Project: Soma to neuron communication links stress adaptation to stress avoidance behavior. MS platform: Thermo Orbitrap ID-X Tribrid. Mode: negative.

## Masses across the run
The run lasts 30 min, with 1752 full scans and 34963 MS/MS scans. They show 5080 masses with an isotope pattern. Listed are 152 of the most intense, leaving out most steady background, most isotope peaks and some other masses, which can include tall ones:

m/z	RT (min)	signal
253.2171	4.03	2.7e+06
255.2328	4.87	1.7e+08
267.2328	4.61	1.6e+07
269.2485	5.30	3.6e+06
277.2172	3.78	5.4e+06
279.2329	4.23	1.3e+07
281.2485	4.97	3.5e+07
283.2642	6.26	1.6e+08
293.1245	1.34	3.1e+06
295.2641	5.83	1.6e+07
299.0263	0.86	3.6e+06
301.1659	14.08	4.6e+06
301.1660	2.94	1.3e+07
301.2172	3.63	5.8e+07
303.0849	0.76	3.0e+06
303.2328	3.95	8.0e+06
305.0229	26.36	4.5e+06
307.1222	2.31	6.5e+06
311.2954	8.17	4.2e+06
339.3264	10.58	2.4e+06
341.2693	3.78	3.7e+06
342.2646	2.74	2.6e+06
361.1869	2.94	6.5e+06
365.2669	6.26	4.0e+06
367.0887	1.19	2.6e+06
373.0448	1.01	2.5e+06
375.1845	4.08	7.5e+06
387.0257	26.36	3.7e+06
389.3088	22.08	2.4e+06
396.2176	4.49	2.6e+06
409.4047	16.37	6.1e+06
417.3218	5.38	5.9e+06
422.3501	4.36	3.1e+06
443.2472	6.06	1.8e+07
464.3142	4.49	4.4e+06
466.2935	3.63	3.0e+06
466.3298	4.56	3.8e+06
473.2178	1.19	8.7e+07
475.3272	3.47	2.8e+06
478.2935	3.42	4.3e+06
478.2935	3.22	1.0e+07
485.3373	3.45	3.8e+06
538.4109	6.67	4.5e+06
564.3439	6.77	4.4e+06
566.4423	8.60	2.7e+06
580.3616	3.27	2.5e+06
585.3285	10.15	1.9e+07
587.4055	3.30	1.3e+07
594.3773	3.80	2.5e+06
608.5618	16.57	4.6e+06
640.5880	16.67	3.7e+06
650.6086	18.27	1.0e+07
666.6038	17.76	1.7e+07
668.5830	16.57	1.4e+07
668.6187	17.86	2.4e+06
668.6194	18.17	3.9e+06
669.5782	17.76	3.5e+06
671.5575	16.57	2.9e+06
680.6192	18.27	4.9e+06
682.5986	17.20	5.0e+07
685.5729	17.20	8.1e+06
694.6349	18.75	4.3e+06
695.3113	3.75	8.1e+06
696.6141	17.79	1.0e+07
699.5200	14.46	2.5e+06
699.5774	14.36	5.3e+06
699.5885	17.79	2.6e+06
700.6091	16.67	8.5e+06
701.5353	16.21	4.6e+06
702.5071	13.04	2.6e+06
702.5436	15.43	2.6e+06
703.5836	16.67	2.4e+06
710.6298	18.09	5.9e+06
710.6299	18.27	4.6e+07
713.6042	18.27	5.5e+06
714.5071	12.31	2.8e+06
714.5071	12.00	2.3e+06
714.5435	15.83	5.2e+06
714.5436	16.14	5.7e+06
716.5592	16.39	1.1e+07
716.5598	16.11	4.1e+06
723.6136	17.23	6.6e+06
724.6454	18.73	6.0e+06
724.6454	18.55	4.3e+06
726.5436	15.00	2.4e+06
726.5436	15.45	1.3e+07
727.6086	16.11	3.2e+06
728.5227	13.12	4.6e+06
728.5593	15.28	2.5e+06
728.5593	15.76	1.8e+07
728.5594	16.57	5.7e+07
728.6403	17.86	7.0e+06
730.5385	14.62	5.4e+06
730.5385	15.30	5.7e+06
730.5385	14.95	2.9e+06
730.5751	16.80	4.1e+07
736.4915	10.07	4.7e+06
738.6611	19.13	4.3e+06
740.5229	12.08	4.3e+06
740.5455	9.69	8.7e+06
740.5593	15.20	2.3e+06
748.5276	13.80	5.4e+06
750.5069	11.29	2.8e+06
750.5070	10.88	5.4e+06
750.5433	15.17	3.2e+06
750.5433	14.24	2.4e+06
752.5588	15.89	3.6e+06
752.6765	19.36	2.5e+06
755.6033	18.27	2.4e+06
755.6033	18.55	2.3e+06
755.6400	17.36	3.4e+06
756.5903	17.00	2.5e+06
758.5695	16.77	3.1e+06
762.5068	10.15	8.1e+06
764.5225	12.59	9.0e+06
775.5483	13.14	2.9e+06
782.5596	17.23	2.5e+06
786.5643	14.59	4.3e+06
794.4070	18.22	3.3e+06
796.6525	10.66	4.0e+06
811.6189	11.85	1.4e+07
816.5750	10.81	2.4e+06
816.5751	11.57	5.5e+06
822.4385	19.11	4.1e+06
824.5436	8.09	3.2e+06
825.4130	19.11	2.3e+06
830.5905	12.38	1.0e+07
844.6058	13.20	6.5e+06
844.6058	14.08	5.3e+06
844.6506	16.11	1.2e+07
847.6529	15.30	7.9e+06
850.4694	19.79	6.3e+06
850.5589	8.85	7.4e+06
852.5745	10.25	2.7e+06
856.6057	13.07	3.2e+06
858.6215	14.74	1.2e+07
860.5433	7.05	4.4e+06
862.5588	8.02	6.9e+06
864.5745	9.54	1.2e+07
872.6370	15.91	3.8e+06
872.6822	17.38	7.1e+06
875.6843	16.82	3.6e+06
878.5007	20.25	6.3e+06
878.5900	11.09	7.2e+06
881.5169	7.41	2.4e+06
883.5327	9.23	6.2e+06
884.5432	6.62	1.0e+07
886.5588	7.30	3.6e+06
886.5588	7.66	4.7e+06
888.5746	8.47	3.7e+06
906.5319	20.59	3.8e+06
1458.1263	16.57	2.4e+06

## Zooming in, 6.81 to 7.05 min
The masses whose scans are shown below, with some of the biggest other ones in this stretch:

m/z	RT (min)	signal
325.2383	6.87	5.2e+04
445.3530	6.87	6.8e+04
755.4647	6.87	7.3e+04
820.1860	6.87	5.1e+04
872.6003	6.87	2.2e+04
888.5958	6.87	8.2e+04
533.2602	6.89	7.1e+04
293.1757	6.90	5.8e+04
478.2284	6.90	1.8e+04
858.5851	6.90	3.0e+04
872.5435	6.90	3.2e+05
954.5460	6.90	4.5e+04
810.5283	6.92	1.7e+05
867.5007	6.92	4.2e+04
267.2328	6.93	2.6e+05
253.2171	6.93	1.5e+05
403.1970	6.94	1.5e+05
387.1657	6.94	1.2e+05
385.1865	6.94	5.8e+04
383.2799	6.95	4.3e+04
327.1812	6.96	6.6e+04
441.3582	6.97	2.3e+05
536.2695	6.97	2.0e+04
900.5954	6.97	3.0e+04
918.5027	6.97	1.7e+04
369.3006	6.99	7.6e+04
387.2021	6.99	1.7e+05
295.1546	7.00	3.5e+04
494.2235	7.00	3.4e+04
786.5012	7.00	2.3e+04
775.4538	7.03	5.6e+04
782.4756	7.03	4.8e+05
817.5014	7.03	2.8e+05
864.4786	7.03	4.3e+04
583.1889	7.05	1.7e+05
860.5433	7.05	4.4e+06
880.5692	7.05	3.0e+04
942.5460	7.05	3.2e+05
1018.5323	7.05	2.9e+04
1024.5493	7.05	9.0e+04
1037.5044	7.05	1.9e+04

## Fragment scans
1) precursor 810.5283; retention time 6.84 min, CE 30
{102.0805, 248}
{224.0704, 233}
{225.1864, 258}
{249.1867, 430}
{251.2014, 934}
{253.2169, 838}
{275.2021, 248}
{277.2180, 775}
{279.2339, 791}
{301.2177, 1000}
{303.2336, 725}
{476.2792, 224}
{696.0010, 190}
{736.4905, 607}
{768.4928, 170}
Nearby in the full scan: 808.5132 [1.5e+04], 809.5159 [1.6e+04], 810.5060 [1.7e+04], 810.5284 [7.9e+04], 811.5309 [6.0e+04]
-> Fragments are those of a phosphatidylcholine. Mass fits PC 34:5, C42H74NO8P, as [M+CH3COO]-.
Fragment ions:
  225.1864 C14H25O2-
  249.1867 C16H25O2-
  251.2014 C16H27O2-
  253.2169 C16H29O2-
  275.2021 C18H27O2-
  277.2180 C18H29O2-
  301.2177 C20H29O2-
  303.2336 C20H31O2-
  476.2792 C23H43NO7P-
  736.4905 C41H71NO8P- (loss of C3H6O2)
  768.4928 C42H73O10P-•

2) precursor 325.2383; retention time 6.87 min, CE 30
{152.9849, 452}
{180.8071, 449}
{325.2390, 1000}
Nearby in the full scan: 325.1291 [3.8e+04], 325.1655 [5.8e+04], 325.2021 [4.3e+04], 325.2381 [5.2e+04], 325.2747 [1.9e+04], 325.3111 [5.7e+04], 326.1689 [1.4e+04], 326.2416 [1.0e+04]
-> Tentative composition C19H33O4-. This scan alone may not settle the call. The spectrum may be mixed.

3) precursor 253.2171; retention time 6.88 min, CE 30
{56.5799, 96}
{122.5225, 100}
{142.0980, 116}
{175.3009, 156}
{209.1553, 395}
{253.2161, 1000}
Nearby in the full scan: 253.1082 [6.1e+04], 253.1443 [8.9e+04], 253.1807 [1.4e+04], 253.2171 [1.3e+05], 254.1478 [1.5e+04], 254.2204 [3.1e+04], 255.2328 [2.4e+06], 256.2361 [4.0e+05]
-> Ion formula C16H29O2-; adduct and structure open. This scan alone may not settle the call. The spectrum may be mixed.

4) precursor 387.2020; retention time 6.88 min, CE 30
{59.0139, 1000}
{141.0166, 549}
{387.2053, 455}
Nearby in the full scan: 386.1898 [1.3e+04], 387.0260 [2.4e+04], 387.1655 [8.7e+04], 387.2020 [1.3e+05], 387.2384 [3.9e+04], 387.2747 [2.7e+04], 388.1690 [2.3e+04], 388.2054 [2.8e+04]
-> Ion formula C19H31O8-; adduct and structure open. This scan alone may not settle the call. Confidence 0.97. The spectrum may be mixed.
Fragment ions:
  59.0139 C2H3O2-
  387.2053 C19H31O8- precursor

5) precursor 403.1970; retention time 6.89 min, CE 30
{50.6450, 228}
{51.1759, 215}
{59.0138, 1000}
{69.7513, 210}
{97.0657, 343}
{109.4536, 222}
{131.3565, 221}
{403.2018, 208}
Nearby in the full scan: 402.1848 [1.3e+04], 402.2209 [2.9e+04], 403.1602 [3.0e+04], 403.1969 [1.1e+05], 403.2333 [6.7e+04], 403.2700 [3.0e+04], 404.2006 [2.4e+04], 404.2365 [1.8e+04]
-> Ion formula C19H31O9-; adduct and structure open. This scan alone may not settle the call. Confidence 0.98. The spectrum may be mixed.
Fragment ions:
  59.0138 C2H3O2-
  97.0657 C6H9O-
  403.2018 C19H31O9- precursor

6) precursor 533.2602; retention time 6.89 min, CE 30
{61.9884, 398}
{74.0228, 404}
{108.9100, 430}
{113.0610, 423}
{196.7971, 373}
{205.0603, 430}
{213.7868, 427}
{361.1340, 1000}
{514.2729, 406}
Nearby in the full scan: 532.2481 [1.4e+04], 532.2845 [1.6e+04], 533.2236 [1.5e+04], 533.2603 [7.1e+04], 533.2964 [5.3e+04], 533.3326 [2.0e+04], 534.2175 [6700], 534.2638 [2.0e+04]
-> Tentative composition C25H41O12-. This ion alone may not settle the call. Much of the strong signal is not assigned to this ion. The spectrum may be mixed.

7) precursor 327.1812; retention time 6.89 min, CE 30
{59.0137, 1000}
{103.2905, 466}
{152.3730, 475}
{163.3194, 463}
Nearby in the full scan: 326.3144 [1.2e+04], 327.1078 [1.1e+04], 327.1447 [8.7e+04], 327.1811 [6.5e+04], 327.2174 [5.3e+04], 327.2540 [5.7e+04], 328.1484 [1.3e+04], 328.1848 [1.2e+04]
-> Tentative composition C17H27O6-. This scan alone may not settle the call. The spectrum may be mixed.

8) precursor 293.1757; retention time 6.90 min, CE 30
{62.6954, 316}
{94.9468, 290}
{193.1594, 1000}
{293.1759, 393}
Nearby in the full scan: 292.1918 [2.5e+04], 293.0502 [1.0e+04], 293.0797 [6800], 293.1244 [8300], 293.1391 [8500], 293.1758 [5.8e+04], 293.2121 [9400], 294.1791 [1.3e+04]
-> Ion formula C17H25O4-; adduct and structure open. This scan alone may not settle the call. Confidence 0.96.
Fragment ions:
  193.1594 C13H21O-
  293.1759 C17H25O4- precursor
Structure candidates for C17H26O4 [M-H]-, most likely first:
  CC(C(=O)O)C(=O)OC1(C(C)C)C2CC3CC(C2)CC1C3 (0.08)
  CC(C(=O)O)C(=O)OC1(C(C)C)CC2CC1C1CCCC21 (0.04)
  other (0.88)

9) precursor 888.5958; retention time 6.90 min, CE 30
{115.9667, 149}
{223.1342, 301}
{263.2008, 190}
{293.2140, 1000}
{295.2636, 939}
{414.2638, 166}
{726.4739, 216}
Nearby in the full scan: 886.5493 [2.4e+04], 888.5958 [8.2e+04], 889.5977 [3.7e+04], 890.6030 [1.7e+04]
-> A weak lead: PC 38:3;O2, C46H86NO10P, [M+HCOO]-. Confidence 0.66.
Fragment ions:
  115.9667 C3HO3P-•
  223.1342 C13H19O3-
  263.2008 C17H27O2-
  293.2140 C21H27N-•
  295.2636 C19H35O2-
  414.2638 C25H36NO4-

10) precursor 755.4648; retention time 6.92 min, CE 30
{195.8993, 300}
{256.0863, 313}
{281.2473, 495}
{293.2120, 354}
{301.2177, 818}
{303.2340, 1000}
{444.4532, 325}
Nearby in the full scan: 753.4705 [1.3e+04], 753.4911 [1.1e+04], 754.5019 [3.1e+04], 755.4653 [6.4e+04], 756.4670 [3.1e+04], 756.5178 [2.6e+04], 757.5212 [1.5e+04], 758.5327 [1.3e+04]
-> Likely formula C44H69O8P ([M-H]-, ion C44H68O8P-).

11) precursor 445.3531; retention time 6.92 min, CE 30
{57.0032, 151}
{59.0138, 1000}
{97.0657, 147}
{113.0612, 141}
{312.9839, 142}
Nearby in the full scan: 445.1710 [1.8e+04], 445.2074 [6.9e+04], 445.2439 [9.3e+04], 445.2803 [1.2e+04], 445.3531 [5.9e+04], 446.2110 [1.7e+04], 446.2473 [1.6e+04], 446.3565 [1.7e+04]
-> Tentative composition C25H49O6-. This scan alone may not settle the call. Confidence 0.83. The spectrum may be mixed.
Fragment ions:
  59.0138 C2H3O2-
  97.0657 C6H9O-
  113.0612 C6H9O2-

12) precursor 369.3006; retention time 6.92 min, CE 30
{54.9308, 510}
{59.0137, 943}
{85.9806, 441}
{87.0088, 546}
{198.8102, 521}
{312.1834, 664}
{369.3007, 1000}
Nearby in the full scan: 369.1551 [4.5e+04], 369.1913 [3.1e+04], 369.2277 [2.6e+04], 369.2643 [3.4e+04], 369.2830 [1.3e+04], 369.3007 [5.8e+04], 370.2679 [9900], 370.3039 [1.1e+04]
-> Tentative composition C22H41O4-. The spectrum may be mixed.

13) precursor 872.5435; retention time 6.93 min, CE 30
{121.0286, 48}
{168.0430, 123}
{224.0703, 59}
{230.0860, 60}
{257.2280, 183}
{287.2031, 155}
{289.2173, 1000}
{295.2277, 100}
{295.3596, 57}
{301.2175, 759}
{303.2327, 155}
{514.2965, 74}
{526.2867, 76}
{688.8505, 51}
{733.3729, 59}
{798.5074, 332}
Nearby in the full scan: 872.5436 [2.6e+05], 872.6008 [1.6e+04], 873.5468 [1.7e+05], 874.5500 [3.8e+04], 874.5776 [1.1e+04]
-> Fragments are those of a phosphatidylcholine. Mass fits PC 19:4_20:5, C47H76NO8P, as [M+CH3COO]-.
Fragment ions:
  121.0286 C7H5O2-
  168.0430 C4H11NO4P-
  224.0703 C7H15NO5P-
  257.2280 C19H29-
  289.2173 C19H29O2-
  295.2277 C18H31O3-
  301.2175 C20H29O2-
  303.2327 C20H31O2-
  798.5074 C46H73NO8P- (loss of C3H6O2)

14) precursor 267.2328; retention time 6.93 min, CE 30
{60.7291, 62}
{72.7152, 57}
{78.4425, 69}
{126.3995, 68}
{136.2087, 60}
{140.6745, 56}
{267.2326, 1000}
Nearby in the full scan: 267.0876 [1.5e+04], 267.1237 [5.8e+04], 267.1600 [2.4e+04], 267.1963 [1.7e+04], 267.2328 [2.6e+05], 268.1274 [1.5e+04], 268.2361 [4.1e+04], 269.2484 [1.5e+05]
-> Ion formula C17H31O2-; adduct and structure open. This scan alone may not settle the call.

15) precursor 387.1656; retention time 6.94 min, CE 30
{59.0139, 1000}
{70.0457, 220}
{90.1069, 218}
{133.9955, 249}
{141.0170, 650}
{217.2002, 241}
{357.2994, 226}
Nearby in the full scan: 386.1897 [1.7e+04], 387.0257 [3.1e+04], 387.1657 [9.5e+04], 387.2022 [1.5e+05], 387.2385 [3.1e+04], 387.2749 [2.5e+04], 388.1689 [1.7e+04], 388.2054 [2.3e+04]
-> Tentative composition C18H27O9-. Much of the strong signal is not assigned to this ion. The spectrum may be mixed.

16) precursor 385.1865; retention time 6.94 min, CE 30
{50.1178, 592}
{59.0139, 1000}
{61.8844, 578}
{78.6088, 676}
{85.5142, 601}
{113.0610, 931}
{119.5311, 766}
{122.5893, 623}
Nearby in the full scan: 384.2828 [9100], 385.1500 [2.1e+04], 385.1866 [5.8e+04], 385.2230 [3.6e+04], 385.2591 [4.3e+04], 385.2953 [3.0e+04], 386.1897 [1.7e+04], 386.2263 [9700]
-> Tentative composition C19H29O8-. Much of the strong signal is not assigned to this ion. The spectrum may be mixed.

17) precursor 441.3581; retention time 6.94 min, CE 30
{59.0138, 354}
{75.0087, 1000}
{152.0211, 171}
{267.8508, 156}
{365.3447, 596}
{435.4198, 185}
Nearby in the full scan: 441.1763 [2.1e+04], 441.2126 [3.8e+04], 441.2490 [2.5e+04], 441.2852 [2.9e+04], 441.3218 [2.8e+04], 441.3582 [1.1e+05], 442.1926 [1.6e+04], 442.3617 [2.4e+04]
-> Tentative composition C26H49O5-. This scan alone may not settle the call. Confidence 0.75. The spectrum may be mixed.
Fragment ions:
  59.0138 C2H3O2-
  75.0087 C2H3O3-

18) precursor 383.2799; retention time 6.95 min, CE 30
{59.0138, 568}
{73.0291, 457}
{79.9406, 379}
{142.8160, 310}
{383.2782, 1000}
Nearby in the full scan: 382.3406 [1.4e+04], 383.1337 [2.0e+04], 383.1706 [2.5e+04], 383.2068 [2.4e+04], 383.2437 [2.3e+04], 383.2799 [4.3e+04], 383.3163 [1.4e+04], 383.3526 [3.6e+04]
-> Ion formula C22H39O5-; adduct and structure open. Confidence 0.97.
Fragment ions:
  59.0138 C2H3O2-
  73.0291 C3H5O2-
  383.2782 C22H39O5- precursor

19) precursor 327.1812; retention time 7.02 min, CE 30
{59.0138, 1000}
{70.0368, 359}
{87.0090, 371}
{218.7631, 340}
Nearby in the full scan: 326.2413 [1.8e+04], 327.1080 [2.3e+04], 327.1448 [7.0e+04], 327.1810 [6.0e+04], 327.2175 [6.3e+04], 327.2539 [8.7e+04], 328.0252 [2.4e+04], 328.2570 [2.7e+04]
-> Ion formula C17H27O6-; adduct and structure open. Confidence 0.91.
Fragment ions:
  59.0138 C2H3O2-
  87.0090 C3H3O3-

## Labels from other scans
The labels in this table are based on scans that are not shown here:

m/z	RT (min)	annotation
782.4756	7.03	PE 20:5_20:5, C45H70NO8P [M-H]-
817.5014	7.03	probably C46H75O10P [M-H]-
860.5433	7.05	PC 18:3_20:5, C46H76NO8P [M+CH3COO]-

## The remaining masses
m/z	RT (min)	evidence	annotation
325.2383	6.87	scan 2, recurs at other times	tentatively C19H33O4- (the spectrum may be mixed) (perhaps background, or a peak's tail)
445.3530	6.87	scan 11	tentatively C25H49O6- (the spectrum may be mixed)
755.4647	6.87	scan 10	probably C44H69O8P [M-H]-
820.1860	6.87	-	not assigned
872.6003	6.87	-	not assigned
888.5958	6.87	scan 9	tentatively PC 38:3;O2, C46H86NO10P [M+HCOO]-
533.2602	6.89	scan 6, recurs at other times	tentatively C25H41O12- (the spectrum may be mixed) (perhaps background, or a peak's tail)
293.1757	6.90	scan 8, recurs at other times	probably C17H25O4- (perhaps background, or a peak's tail)
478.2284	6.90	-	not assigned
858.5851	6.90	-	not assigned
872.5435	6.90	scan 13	PC 19:4_20:5, C47H76NO8P [M+CH3COO]-
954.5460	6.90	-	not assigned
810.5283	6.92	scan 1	PC 34:5, C42H74NO8P [M+CH3COO]-
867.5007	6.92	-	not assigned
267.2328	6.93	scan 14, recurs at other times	probably C17H31O2- (perhaps background, or a peak's tail)
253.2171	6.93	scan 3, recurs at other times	probably C16H29O2- (the spectrum may be mixed) (perhaps background, or a peak's tail)
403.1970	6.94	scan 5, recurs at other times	probably C19H31O9- (the spectrum may be mixed) (perhaps background, or a peak's tail)
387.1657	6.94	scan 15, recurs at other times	tentatively C18H27O9- (the spectrum may be mixed) (perhaps background, or a peak's tail)
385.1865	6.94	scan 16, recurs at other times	tentatively C19H29O8- (the spectrum may be mixed) (perhaps background, or a peak's tail)
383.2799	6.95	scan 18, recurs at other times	C22H39O5- (perhaps background, or a peak's tail)
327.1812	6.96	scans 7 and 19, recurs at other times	tentatively C17H27O6- (the spectrum may be mixed) (perhaps background, or a peak's tail)
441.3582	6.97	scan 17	tentatively C26H49O5- (the spectrum may be mixed)
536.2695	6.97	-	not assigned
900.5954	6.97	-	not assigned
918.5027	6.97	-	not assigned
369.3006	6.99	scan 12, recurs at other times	tentatively C22H41O4- (the spectrum may be mixed) (perhaps background, or a peak's tail)
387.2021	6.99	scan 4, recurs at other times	probably C19H31O8- (the spectrum may be mixed) (perhaps background, or a peak's tail)
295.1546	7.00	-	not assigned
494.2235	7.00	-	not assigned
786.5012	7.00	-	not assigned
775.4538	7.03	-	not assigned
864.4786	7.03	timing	probably [M-H+CH3COONa]- of the molecule that gives 782.4756 (PE 20:5_20:5)
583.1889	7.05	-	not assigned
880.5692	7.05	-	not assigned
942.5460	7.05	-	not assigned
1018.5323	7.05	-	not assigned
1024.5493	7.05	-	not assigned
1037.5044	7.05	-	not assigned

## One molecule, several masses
- At 7.03 min, 2 masses probably come from one molecule, PE 20:5_20:5 (C45H70NO8P): 782.4756 [M-H]- and 864.4786 [M-H+CH3COONa]-.